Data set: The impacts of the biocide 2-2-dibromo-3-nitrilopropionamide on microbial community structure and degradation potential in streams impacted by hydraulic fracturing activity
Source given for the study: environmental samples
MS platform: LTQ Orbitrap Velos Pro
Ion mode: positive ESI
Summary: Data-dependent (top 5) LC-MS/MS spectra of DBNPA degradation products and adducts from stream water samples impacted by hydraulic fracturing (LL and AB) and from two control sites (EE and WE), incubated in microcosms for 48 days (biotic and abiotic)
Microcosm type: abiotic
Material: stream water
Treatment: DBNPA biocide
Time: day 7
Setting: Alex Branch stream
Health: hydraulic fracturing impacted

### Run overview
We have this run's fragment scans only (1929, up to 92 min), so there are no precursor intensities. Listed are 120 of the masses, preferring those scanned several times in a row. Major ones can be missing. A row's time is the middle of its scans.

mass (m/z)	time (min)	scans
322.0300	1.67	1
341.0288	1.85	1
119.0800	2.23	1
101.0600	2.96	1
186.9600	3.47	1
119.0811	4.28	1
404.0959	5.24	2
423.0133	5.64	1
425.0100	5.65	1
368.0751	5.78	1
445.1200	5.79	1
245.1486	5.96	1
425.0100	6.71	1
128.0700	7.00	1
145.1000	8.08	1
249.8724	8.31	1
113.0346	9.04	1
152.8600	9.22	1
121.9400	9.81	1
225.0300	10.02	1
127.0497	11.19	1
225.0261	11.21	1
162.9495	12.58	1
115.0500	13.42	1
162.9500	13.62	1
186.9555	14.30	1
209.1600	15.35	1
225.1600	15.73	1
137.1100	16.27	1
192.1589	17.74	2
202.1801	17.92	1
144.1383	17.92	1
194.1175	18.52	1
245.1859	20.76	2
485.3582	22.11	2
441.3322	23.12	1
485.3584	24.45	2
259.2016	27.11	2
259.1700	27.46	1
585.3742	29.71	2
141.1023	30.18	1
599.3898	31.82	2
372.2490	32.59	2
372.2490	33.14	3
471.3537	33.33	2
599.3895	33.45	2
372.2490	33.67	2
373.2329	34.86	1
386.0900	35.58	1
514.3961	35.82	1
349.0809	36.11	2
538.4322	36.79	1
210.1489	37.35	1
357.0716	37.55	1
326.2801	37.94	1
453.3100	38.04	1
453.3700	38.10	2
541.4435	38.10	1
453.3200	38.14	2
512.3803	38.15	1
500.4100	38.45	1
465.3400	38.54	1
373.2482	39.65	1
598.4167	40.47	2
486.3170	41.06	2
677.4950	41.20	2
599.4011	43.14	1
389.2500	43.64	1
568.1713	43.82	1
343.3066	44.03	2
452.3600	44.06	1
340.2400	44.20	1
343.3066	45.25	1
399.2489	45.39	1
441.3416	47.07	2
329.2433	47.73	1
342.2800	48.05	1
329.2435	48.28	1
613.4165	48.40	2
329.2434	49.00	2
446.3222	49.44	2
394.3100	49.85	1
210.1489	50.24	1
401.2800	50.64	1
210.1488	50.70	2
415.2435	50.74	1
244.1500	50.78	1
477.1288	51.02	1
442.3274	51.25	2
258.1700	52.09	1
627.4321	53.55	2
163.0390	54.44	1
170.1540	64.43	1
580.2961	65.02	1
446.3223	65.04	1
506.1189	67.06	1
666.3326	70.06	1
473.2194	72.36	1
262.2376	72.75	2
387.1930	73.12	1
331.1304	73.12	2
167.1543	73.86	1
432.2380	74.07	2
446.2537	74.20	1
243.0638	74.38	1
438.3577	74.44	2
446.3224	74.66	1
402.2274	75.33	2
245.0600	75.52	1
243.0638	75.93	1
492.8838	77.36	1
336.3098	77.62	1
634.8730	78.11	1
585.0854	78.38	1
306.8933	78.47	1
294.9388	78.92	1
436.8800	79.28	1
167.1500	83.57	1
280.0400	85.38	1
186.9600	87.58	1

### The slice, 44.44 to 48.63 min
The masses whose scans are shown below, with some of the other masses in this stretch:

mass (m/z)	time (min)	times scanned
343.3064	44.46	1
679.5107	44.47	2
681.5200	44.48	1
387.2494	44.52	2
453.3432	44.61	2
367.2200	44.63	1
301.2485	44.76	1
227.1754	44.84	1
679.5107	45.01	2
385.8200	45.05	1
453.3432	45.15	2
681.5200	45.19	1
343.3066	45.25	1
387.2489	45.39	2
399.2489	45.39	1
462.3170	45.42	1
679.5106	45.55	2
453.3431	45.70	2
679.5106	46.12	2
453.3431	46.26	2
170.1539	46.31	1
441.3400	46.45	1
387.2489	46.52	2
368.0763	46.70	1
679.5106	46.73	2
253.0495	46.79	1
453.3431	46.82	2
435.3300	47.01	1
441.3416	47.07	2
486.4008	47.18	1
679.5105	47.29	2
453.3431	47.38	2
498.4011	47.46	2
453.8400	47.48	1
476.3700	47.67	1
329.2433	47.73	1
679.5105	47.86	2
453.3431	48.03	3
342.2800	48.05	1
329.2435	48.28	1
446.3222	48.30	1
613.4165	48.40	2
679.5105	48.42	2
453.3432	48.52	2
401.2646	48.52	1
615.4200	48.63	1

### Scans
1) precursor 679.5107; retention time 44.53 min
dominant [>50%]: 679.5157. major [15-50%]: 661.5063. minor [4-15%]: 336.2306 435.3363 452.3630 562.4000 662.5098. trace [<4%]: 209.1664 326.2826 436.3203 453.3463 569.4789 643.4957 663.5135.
Likely formula C36H66N6O6 ([M+H]+, ion C36H67N6O6+).

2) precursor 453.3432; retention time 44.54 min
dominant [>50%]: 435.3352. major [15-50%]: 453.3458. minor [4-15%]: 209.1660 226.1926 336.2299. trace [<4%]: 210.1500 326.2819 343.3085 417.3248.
[M+H]+ of C24H44N4O4; best candidate, uncertain: O=C1CCCCC(=O)NCCCCCCNC(=O)CCCCC(=O)NCCCCCCN1. Estimated probability 0.64.
Chance of each structure for C24H44N4O4 [M+H]+:
  O=C1CCCCC(=O)NCCCCCCNC(=O)CCCCC(=O)NCCCCCCN1 0.64
  O=C1CCCCCNC(=O)CCCCCNC(=O)CCCCCNC(=O)CCCCCN1 0.08
  none of these 0.28
Annotated peaks:
  453.3458 = precursor
  435.3352 = C24H43N4O3+ (loss of H2O)
  209.1660 = C12H21N2O+

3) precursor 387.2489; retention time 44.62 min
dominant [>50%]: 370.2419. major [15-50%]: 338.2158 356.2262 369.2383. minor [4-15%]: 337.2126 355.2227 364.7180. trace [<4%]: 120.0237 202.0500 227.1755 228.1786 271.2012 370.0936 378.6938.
The ion is C19H35N2O6+. A better scan would help confirm this. Some main peaks are unassigned, so the spectrum may be mixed.

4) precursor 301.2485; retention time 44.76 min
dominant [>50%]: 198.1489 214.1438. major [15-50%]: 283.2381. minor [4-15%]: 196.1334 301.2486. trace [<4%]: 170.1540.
Likely formula C16H32N2O3 ([M+H]+, ion C16H33N2O3+). Estimated probability 0.96.
Annotated peaks:
  301.2486 = precursor
  283.2381 = C16H31N2O2+ (loss of H2O)
  214.1438 = C11H20NO3+ (loss of C5H13N)
  198.1489 = C11H20NO2+ (loss of C5H13NO)

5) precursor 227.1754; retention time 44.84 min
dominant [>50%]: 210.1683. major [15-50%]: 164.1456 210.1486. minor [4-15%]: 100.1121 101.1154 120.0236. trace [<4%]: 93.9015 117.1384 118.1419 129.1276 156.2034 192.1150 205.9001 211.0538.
Tentative composition C12H23N2O2+. Another ion of the same compound would help confirm this. Some main peaks are unassigned, so the spectrum may be mixed.

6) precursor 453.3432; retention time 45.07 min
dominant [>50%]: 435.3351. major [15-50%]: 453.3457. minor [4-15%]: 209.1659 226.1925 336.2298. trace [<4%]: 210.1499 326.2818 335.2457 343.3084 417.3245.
[M+H]+ of C24H44N4O4; best candidate, uncertain: O=C1CCCCC(=O)NCCCCCCNC(=O)CCCCC(=O)NCCCCCCN1. Estimated probability 0.64.
Chance of each structure for C24H44N4O4 [M+H]+:
  O=C1CCCCC(=O)NCCCCCCNC(=O)CCCCC(=O)NCCCCCCN1 0.64
  O=C1CCCCCNC(=O)CCCCCNC(=O)CCCCCNC(=O)CCCCCN1 0.08
  none of these 0.28
Annotated peaks:
  453.3457 = precursor
  435.3351 = C24H43N4O3+ (loss of H2O)
  209.1659 = C12H21N2O+

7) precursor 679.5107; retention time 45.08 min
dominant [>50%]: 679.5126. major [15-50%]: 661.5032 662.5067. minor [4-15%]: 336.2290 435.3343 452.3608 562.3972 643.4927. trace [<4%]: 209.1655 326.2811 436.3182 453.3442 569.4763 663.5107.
[M+H]+ of C36H66N6O6; best candidate, uncertain: O=C1CCCCC(=O)NCCCCCCNC(=O)CCCCC(=O)NCCCCCCNC(=O)CCCCC(=O)NCCCCCCN1. Estimated probability 0.63.
Chance of each structure for C36H66N6O6 [M+H]+:
  O=C1CCCCC(=O)NCCCCCCNC(=O)CCCCC(=O)NCCCCCCNC(=O)CCCCC(=O)NCCCCCCN1 0.63
  none of these 0.37
Annotated peaks:
  679.5126 = precursor
  661.5032 = C36H65N6O5+ (loss of H2O)
  643.4927 = C36H63N6O4+ (loss of 2 H2O)
  562.3972 = C30H52N5O5+ (loss of C6H15NO)
  453.3442 = C24H45N4O4+
  452.3608 = C24H46N5O3+
  436.3182 = C24H42N3O4+
  435.3343 = C24H43N4O3+
  336.2290 = C18H30N3O3+
  326.2811 = C18H36N3O2+
  209.1655 = C12H21N2O+

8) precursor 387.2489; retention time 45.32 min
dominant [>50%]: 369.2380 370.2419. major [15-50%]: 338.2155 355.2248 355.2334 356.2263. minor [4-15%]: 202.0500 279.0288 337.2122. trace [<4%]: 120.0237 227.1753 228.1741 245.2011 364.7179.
The ion is C19H35N2O6+. A better scan would help confirm this. Some main peaks are unassigned, so the spectrum may be mixed.

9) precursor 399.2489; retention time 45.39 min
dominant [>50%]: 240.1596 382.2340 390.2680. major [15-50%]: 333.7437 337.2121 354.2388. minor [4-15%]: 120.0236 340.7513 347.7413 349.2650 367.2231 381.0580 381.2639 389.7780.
Tentative composition C20H35N2O6+. Some main peaks are unassigned, so the spectrum may be mixed.

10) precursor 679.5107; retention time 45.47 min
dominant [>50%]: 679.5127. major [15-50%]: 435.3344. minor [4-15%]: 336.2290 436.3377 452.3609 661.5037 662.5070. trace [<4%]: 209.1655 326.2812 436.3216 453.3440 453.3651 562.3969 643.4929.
Likely formula C36H66N6O6 ([M+H]+, ion C36H67N6O6+). Estimated probability 0.75.
Chance of each structure for C36H66N6O6 [M+H]+:
  O=C1CCCCC(=O)NCCCCCCNC(=O)CCCCC(=O)NCCCCCCNC(=O)CCCCC(=O)NCCCCCCN1 0.17
  none of these 0.83
Annotated peaks:
  679.5127 = precursor
  661.5037 = C36H65N6O5+ (loss of H2O)
  643.4929 = C36H63N6O4+ (loss of 2 H2O)
  562.3969 = C30H52N5O5+ (loss of C6H15NO)
  453.3440 = C24H45N4O4+
  452.3609 = C24H46N5O3+
  435.3344 = C24H43N4O3+
  336.2290 = C18H30N3O3+
  326.2812 = C18H36N3O2+
  209.1655 = C12H21N2O+

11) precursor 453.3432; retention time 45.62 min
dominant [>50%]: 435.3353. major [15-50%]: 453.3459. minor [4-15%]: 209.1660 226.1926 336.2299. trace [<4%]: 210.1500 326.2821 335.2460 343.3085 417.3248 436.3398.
[M+H]+ of C24H44N4O4; best candidate, uncertain: O=C1CCCCC(=O)NCCCCCCNC(=O)CCCCC(=O)NCCCCCCN1. Estimated probability 0.65.
Chance of each structure for C24H44N4O4 [M+H]+:
  O=C1CCCCC(=O)NCCCCCCNC(=O)CCCCC(=O)NCCCCCCN1 0.65
  O=C1CCCCCNC(=O)CCCCCNC(=O)CCCCCNC(=O)CCCCCN1 0.08
  none of these 0.27
Annotated peaks:
  453.3459 = precursor
  435.3353 = C24H43N4O3+ (loss of H2O)
  209.1660 = C12H21N2O+

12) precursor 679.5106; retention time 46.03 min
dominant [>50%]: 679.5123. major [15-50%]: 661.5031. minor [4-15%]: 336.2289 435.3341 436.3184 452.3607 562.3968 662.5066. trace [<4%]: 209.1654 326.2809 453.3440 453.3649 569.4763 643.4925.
Likely formula C36H66N6O6 ([M+H]+, ion C36H67N6O6+). Estimated probability 0.75.
Chance of each structure for C36H66N6O6 [M+H]+:
  O=C1CCCCC(=O)NCCCCCCNC(=O)CCCCC(=O)NCCCCCCNC(=O)CCCCC(=O)NCCCCCCN1 0.17
  none of these 0.83
Annotated peaks:
  679.5123 = precursor
  661.5031 = C36H65N6O5+ (loss of H2O)
  643.4925 = C36H63N6O4+ (loss of 2 H2O)
  562.3968 = C30H52N5O5+ (loss of C6H15NO)
  453.3440 = C24H45N4O4+
  452.3607 = C24H46N5O3+
  436.3184 = C24H42N3O4+
  435.3341 = C24H43N4O3+
  336.2289 = C18H30N3O3+
  326.2809 = C18H36N3O2+
  209.1654 = C12H21N2O+

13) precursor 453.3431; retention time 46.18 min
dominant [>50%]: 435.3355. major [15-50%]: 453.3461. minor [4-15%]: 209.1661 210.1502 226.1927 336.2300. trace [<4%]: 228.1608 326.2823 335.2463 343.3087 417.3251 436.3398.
[M+H]+ of C24H44N4O4; best candidate, uncertain: O=C1CCCCC(=O)NCCCCCCNC(=O)CCCCC(=O)NCCCCCCN1. Estimated probability 0.65.
Chance of each structure for C24H44N4O4 [M+H]+:
  O=C1CCCCC(=O)NCCCCCCNC(=O)CCCCC(=O)NCCCCCCN1 0.65
  O=C1CCCCCNC(=O)CCCCCNC(=O)CCCCCNC(=O)CCCCCN1 0.08
  none of these 0.27
Annotated peaks:
  453.3461 = precursor
  435.3355 = C24H43N4O3+ (loss of H2O)
  210.1502 = C12H20NO2+
  209.1661 = C12H21N2O+

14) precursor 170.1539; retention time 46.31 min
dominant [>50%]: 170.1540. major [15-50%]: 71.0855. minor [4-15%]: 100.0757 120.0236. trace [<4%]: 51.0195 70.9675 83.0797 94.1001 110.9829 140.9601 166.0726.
The ion is C10H20NO+. May be an in-source fragment. Estimated probability 0.97.
Annotated peaks:
  170.1540 = precursor
  100.0757 = C5H10NO+ (loss of C5H10)
  71.0855 = C5H11+ (loss of C5H9NO)

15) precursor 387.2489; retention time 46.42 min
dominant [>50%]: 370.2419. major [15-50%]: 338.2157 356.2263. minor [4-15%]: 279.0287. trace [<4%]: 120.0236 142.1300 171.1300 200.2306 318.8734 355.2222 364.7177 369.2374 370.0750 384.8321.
Tentative composition C19H35N2O6+. A better scan would help confirm this. Some main peaks are unassigned, so the spectrum may be mixed.

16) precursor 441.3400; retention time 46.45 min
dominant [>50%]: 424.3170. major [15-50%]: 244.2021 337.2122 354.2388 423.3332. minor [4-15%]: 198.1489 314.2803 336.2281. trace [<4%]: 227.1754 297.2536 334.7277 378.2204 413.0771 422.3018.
Likely formula C23H44N4O4 ([M+H]+, ion C23H45N4O4+). Estimated probability 0.99.
Annotated peaks:
  424.3170 = C23H42N3O4+ (loss of NH3)
  423.3332 = C23H43N4O3+ (loss of H2O)
  354.2388 = C18H32N3O4+ (loss of C5H13N)
  314.2803 = C17H36N3O2+ (loss of C6H9NO2)
  244.2021 = C12H26N3O2+ (loss of C11H19NO2)
  198.1489 = C11H20NO2+

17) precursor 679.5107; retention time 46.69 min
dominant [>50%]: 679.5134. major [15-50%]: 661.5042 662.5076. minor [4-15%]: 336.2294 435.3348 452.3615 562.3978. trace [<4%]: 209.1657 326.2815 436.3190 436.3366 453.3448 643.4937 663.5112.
Likely formula C36H66N6O6 ([M+H]+, ion C36H67N6O6+). Estimated probability 0.75.
Chance of each structure for C36H66N6O6 [M+H]+:
  O=C1CCCCC(=O)NCCCCCCNC(=O)CCCCC(=O)NCCCCCCNC(=O)CCCCC(=O)NCCCCCCN1 0.17
  none of these 0.83
Annotated peaks:
  679.5134 = precursor
  661.5042 = C36H65N6O5+ (loss of H2O)
  643.4937 = C36H63N6O4+ (loss of 2 H2O)
  562.3978 = C30H52N5O5+ (loss of C6H15NO)
  453.3448 = C24H45N4O4+
  452.3615 = C24H46N5O3+
  436.3190 = C24H42N3O4+
  435.3348 = C24H43N4O3+
  336.2294 = C18H30N3O3+
  209.1657 = C12H21N2O+

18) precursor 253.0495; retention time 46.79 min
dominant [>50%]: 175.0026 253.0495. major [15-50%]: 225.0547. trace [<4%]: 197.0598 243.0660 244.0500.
Tentative composition C15H9O4+. Estimated probability 0.69.
Chance of each structure for C15H8O4 [M+H]+:
  4-benzoyl-2-benzofuran-1,3-dione, O=C1OC(=O)c2c1cccc2C(=O)c1ccccc1 0.15
  3-benzoyl-1-benzofuran-4,5-dione, O=C1C=Cc2occ(C(=O)c3ccccc3)c2C1=O 0.15
  5-benzoyl-2-benzofuran-1,3-dione, O=C(c1ccccc1)c1ccc2c(c1)C(=O)OC2=O 0.03
  none of these 0.67
Annotated peaks:
  253.0495 = precursor
  225.0547 = C14H9O3+ (loss of CO)

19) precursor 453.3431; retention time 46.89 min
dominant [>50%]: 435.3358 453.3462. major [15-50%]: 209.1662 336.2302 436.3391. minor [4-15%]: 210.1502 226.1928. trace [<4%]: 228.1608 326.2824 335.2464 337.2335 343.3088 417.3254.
[M+H]+ of C24H44N4O4; best candidate, uncertain: O=C1CCCCC(=O)NCCCCCCNC(=O)CCCCC(=O)NCCCCCCN1. Estimated probability 0.65. Class: Lactams.
Chance of each structure for C24H44N4O4 [M+H]+:
  O=C1CCCCC(=O)NCCCCCCNC(=O)CCCCC(=O)NCCCCCCN1 0.65
  O=C1CCCCCNC(=O)CCCCCNC(=O)CCCCCNC(=O)CCCCCN1 0.08
  none of these 0.27
Annotated peaks:
  453.3462 = precursor
  435.3358 = C24H43N4O3+ (loss of H2O)
  210.1502 = C12H20NO2+
  209.1662 = C12H21N2O+

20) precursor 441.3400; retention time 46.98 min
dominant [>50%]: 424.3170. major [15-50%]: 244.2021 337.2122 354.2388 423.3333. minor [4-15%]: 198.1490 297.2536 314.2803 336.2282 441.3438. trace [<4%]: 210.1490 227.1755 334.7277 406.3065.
Likely formula C23H44N4O4 ([M+H]+, ion C23H45N4O4+). Estimated probability 0.99.
Annotated peaks:
  441.3438 = precursor
  424.3170 = C23H42N3O4+ (loss of NH3)
  423.3333 = C23H43N4O3+ (loss of H2O)
  354.2388 = C18H32N3O4+ (loss of C5H13N)
  314.2803 = C17H36N3O2+ (loss of C6H9NO2)
  297.2536 = C17H33N2O2+ (loss of C6H12N2O2)
  244.2021 = C12H26N3O2+ (loss of C11H19NO2)
  198.1490 = C11H20NO2+

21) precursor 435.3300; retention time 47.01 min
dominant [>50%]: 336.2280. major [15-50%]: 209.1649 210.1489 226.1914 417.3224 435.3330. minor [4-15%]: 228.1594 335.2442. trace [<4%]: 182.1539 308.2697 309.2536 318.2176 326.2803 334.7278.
Tentative formulas, best first: C24H43N4O3+ 0.57. If right, neutral C24H42N4O3, [M+H]+. If C24H43N4O3+: fragment formulas: 417.3224 C24H41N4O2+, 336.2280 C18H30N3O3+, 335.2442 C18H31N4O2+, 228.1594 C12H22NO3+, 226.1914 C12H24N3O+, 210.1489 C12H20NO2+, 209.1649 C12H21N2O+.

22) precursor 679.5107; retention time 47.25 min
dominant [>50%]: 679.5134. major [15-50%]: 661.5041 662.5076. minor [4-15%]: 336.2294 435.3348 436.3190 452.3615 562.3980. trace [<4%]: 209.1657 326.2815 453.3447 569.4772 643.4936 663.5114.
Likely formula C36H66N6O6 ([M+H]+, ion C36H67N6O6+). Estimated probability 0.75.
Chance of each structure for C36H66N6O6 [M+H]+:
  O=C1CCCCC(=O)NCCCCCCNC(=O)CCCCC(=O)NCCCCCCNC(=O)CCCCC(=O)NCCCCCCN1 0.17
  none of these 0.83
Annotated peaks:
  679.5134 = precursor
  661.5041 = C36H65N6O5+ (loss of H2O)
  643.4936 = C36H63N6O4+ (loss of 2 H2O)
  562.3980 = C30H52N5O5+ (loss of C6H15NO)
  453.3447 = C24H45N4O4+
  452.3615 = C24H46N5O3+
  436.3190 = C24H42N3O4+
  435.3348 = C24H43N4O3+
  336.2294 = C18H30N3O3+
  209.1657 = C12H21N2O+

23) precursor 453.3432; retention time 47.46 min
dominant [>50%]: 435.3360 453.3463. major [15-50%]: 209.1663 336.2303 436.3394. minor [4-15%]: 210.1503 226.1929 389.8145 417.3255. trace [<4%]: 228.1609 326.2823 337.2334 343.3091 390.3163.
[M+H]+ of C24H44N4O4; best candidate, uncertain: O=C1CCCCC(=O)NCCCCCCNC(=O)CCCCC(=O)NCCCCCCN1. Estimated probability 0.65.
Chance of each structure for C24H44N4O4 [M+H]+:
  O=C1CCCCC(=O)NCCCCCCNC(=O)CCCCC(=O)NCCCCCCN1 0.65
  O=C1CCCCCNC(=O)CCCCCNC(=O)CCCCCNC(=O)CCCCCN1 0.08
  none of these 0.27
Annotated peaks:
  453.3463 = precursor
  435.3360 = C24H43N4O3+ (loss of H2O)
  210.1503 = C12H20NO2+
  209.1663 = C12H21N2O+

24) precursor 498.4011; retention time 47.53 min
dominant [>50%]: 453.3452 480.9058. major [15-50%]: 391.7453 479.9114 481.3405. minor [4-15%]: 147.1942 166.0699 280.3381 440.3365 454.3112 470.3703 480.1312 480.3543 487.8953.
Mass differences fit C2H4 to 470.3703, C2H7N to 453.3452.

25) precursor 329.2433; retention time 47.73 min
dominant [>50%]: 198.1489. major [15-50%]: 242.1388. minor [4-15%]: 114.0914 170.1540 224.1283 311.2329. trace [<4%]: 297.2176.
Likely formula C17H32N2O4 ([M+H]+, ion C17H33N2O4+). Estimated probability 0.94.
Chance of each structure for C17H32N2O4 [M+H]+:
  CCCCCNC(=O)CCCCC(=O)NCCCCCC(=O)O (in silico) 0.21
  none of these 0.79
Annotated peaks:
  311.2329 = C17H31N2O3+ (loss of H2O)
  242.1388 = C12H20NO4+ (loss of C5H13N)
  198.1489 = C11H20NO2+ (loss of C6H13NO2)
  170.1540 = C10H20NO+ (loss of C7H13NO3)
  114.0914 = C6H12NO+

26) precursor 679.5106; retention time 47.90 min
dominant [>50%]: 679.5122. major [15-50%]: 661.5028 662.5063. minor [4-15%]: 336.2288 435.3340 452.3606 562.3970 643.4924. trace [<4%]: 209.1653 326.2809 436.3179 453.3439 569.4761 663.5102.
[M+H]+ of C36H66N6O6; best candidate, uncertain: O=C1CCCCC(=O)NCCCCCCNC(=O)CCCCC(=O)NCCCCCCNC(=O)CCCCC(=O)NCCCCCCN1. Estimated probability 0.63.
Chance of each structure for C36H66N6O6 [M+H]+:
  O=C1CCCCC(=O)NCCCCCCNC(=O)CCCCC(=O)NCCCCCCNC(=O)CCCCC(=O)NCCCCCCN1 0.63
  none of these 0.37
Annotated peaks:
  679.5122 = precursor
  661.5028 = C36H65N6O5+ (loss of H2O)
  643.4924 = C36H63N6O4+ (loss of 2 H2O)
  562.3970 = C30H52N5O5+ (loss of C6H15NO)
  453.3439 = C24H45N4O4+
  452.3606 = C24H46N5O3+
  436.3179 = C24H42N3O4+
  435.3340 = C24H43N4O3+
  336.2288 = C18H30N3O3+
  326.2809 = C18H36N3O2+
  209.1653 = C12H21N2O+

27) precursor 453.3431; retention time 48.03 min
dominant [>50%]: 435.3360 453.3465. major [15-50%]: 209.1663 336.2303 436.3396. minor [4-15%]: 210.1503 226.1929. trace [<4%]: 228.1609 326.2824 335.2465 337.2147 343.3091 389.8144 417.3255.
[M+H]+ of C24H44N4O4; best candidate, uncertain: O=C1CCCCC(=O)NCCCCCCNC(=O)CCCCC(=O)NCCCCCCN1. Estimated probability 0.65.
Chance of each structure for C24H44N4O4 [M+H]+:
  O=C1CCCCC(=O)NCCCCCCNC(=O)CCCCC(=O)NCCCCCCN1 0.65
  O=C1CCCCCNC(=O)CCCCCNC(=O)CCCCCNC(=O)CCCCCN1 0.08
  none of these 0.27
Annotated peaks:
  453.3465 = precursor
  435.3360 = C24H43N4O3+ (loss of H2O)
  210.1503 = C12H20NO2+
  209.1663 = C12H21N2O+

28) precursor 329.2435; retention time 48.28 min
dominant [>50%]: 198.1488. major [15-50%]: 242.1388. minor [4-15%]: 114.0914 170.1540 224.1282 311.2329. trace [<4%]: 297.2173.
Likely formula C17H32N2O4 ([M+H]+, ion C17H33N2O4+). Estimated probability 0.94.
Chance of each structure for C17H32N2O4 [M+H]+:
  CCCCCNC(=O)CCCCC(=O)NCCCCCC(=O)O (in silico) 0.21
  none of these 0.79
Annotated peaks:
  311.2329 = C17H31N2O3+ (loss of H2O)
  242.1388 = C12H20NO4+ (loss of C5H13N)
  198.1488 = C11H20NO2+ (loss of C6H13NO2)
  170.1540 = C10H20NO+ (loss of C7H13NO3)
  114.0914 = C6H12NO+

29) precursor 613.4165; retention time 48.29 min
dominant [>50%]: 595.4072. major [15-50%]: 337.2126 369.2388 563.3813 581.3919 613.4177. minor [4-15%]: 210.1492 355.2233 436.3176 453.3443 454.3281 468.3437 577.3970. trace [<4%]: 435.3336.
Likely formula C31H56N4O8 ([M+H]+, ion C31H57N4O8+). Estimated probability 0.96. Class: Fatty Acyls.
Chance of each structure for C31H56N4O8 [M+H]+:
  COC(=O)CCCCC(=O)NCCCCCCNC(=O)CCCCC(=O)NCCCCCCNC(=O)CCCCC(=O)O (in silico) 0.16
  none of these 0.84
Annotated peaks:
  613.4177 = precursor
  595.4072 = C31H55N4O7+ (loss of H2O)
  581.3919 = C30H53N4O7+ (loss of CH4O)
  577.3970 = C31H53N4O6+ (loss of 2 H2O)
  563.3813 = C30H51N4O6+
  468.3437 = C25H46N3O5+ (loss of C6H11NO3)
  454.3281 = C24H44N3O5+ (loss of C7H13NO3)
  436.3176 = C24H42N3O4+ (loss of C7H15NO4)
  369.2388 = C19H33N2O5+
  355.2233 = C18H31N2O5+
  337.2126 = C18H29N2O4+
  210.1492 = C12H20NO2+

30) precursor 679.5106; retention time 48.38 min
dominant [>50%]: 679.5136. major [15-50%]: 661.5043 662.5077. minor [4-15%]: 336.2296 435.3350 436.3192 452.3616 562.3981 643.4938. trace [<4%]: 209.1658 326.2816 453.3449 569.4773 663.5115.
Likely formula C36H66N6O6 ([M+H]+, ion C36H67N6O6+). Estimated probability 0.75.
Chance of each structure for C36H66N6O6 [M+H]+:
  O=C1CCCCC(=O)NCCCCCCNC(=O)CCCCC(=O)NCCCCCCNC(=O)CCCCC(=O)NCCCCCCN1 0.17
  none of these 0.83
Annotated peaks:
  679.5136 = precursor
  661.5043 = C36H65N6O5+ (loss of H2O)
  643.4938 = C36H63N6O4+ (loss of 2 H2O)
  562.3981 = C30H52N5O5+ (loss of C6H15NO)
  453.3449 = C24H45N4O4+
  452.3616 = C24H46N5O3+
  436.3192 = C24H42N3O4+
  435.3350 = C24H43N4O3+
  209.1658 = C12H21N2O+

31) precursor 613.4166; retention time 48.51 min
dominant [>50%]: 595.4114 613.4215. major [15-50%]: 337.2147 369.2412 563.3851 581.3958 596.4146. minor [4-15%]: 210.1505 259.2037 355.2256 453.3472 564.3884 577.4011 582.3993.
Likely formula C31H56N4O8 ([M+H]+, ion C31H57N4O8+).

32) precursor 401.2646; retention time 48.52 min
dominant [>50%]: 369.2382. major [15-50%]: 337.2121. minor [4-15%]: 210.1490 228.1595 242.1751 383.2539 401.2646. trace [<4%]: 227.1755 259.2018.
Likely formula C20H36N2O6 ([M+H]+, ion C20H37N2O6+). Estimated probability 0.99.
Chance of each structure for C20H36N2O6 [M+H]+:
  COC(=O)CCCCC(=O)NCCCCCCNC(=O)CCCCC(=O)OC 0.44
  none of these 0.56
Annotated peaks:
  401.2646 = precursor
  383.2539 = C20H35N2O5+ (loss of H2O)
  369.2382 = C19H33N2O5+ (loss of CH4O)
  337.2121 = C18H29N2O4+
  242.1751 = C13H24NO3+ (loss of C7H13NO3)
  228.1595 = C12H22NO3+ (loss of C8H15NO3)
  210.1490 = C12H20NO2+ (loss of C8H17NO4)

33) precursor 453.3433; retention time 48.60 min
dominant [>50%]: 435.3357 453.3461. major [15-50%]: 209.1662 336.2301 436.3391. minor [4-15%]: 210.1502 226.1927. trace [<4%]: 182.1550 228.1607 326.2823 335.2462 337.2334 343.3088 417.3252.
[M+H]+ of C24H44N4O4; best candidate, uncertain: O=C1CCCCC(=O)NCCCCCCNC(=O)CCCCC(=O)NCCCCCCN1. Estimated probability 0.65.
Chance of each structure for C24H44N4O4 [M+H]+:
  O=C1CCCCC(=O)NCCCCCCNC(=O)CCCCC(=O)NCCCCCCN1 0.65
  O=C1CCCCCNC(=O)CCCCCNC(=O)CCCCCNC(=O)CCCCCN1 0.08
  none of these 0.27
Annotated peaks:
  453.3461 = precursor
  435.3357 = C24H43N4O3+ (loss of H2O)
  210.1502 = C12H20NO2+
  209.1662 = C12H21N2O+

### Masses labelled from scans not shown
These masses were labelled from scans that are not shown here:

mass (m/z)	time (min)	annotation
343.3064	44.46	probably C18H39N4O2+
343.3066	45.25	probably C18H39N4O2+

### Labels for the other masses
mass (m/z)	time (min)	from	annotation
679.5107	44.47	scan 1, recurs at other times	probably C36H66N6O6 [M+H]+ (perhaps background, or a peak's tail)
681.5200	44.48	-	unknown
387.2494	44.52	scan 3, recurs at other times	probably C19H35N2O6+ (the spectrum may be mixed) (perhaps background, or a peak's tail)
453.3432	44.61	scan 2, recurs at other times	tentatively O=C1CCCCC(=O)NCCCCCCNC(=O)CCCCC(=O)NCCCCCCN1, C24H44N4O4 [M+H]+, usually a lab contaminant (perhaps background, or a peak's tail)
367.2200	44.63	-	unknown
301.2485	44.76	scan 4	probably C16H32N2O3 [M+H]+
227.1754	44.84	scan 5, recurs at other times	tentatively C12H23N2O2+ (the spectrum may be mixed) (perhaps background, or a peak's tail)
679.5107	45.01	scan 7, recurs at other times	tentatively O=C1CCCCC(=O)NCCCCCCNC(=O)CCCCC(=O)NCCCCCCNC(=O)CCCCC(=O)NCCCCCCN1, C36H66N6O6 [M+H]+, usually a lab contaminant (perhaps background, or a peak's tail)
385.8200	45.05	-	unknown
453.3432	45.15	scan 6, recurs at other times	tentatively O=C1CCCCC(=O)NCCCCCCNC(=O)CCCCC(=O)NCCCCCCN1, C24H44N4O4 [M+H]+, usually a lab contaminant (perhaps background, or a peak's tail)
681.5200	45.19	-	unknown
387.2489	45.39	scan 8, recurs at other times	probably C19H35N2O6+ (the spectrum may be mixed) (perhaps background, or a peak's tail)
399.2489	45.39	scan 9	tentatively C20H35N2O6+ (the spectrum may be mixed)
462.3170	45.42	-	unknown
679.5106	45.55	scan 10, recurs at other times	probably C36H66N6O6 [M+H]+ (perhaps background, or a peak's tail)
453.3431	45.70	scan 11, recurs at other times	tentatively O=C1CCCCC(=O)NCCCCCCNC(=O)CCCCC(=O)NCCCCCCN1, C24H44N4O4 [M+H]+, usually a lab contaminant (perhaps background, or a peak's tail)
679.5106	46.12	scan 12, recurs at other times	probably C36H66N6O6 [M+H]+ (perhaps background, or a peak's tail)
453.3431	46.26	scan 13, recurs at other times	tentatively O=C1CCCCC(=O)NCCCCCCNC(=O)CCCCC(=O)NCCCCCCN1, C24H44N4O4 [M+H]+, usually a lab contaminant (perhaps background, or a peak's tail)
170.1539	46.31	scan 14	probably C10H20NO+
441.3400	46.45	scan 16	probably C23H44N4O4 [M+H]+
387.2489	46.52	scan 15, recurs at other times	tentatively C19H35N2O6+ (the spectrum may be mixed) (perhaps background, or a peak's tail)
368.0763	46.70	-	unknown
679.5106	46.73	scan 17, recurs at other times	probably C36H66N6O6 [M+H]+ (perhaps background, or a peak's tail)
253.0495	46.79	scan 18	tentatively C15H9O4+
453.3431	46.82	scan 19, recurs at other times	tentatively O=C1CCCCC(=O)NCCCCCCNC(=O)CCCCC(=O)NCCCCCCN1, C24H44N4O4 [M+H]+, usually a lab contaminant (perhaps background, or a peak's tail)
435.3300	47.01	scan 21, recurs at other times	unknown (perhaps background, or a peak's tail)
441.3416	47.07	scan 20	probably C23H44N4O4 [M+H]+
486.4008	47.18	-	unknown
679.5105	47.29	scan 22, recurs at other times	probably C36H66N6O6 [M+H]+ (perhaps background, or a peak's tail)
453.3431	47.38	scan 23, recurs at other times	tentatively O=C1CCCCC(=O)NCCCCCCNC(=O)CCCCC(=O)NCCCCCCN1, C24H44N4O4 [M+H]+, usually a lab contaminant (perhaps background, or a peak's tail)
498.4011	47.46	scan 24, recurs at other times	unknown (perhaps background, or a peak's tail)
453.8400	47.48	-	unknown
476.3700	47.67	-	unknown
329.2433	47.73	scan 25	probably C17H32N2O4 [M+H]+
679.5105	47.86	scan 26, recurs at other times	tentatively O=C1CCCCC(=O)NCCCCCCNC(=O)CCCCC(=O)NCCCCCCNC(=O)CCCCC(=O)NCCCCCCN1, C36H66N6O6 [M+H]+, usually a lab contaminant (perhaps background, or a peak's tail)
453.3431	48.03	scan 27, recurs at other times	tentatively O=C1CCCCC(=O)NCCCCCCNC(=O)CCCCC(=O)NCCCCCCN1, C24H44N4O4 [M+H]+, usually a lab contaminant (perhaps background, or a peak's tail)
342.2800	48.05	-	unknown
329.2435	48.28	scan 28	probably C17H32N2O4 [M+H]+
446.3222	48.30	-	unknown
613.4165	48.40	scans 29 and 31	probably C31H56N4O8 [M+H]+
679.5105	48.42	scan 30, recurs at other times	probably C36H66N6O6 [M+H]+ (perhaps background, or a peak's tail)
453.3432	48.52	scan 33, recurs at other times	tentatively O=C1CCCCC(=O)NCCCCCCNC(=O)CCCCC(=O)NCCCCCCN1, C24H44N4O4 [M+H]+, usually a lab contaminant (perhaps background, or a peak's tail)
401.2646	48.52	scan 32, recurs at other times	probably C20H36N2O6 [M+H]+ (perhaps background, or a peak's tail)
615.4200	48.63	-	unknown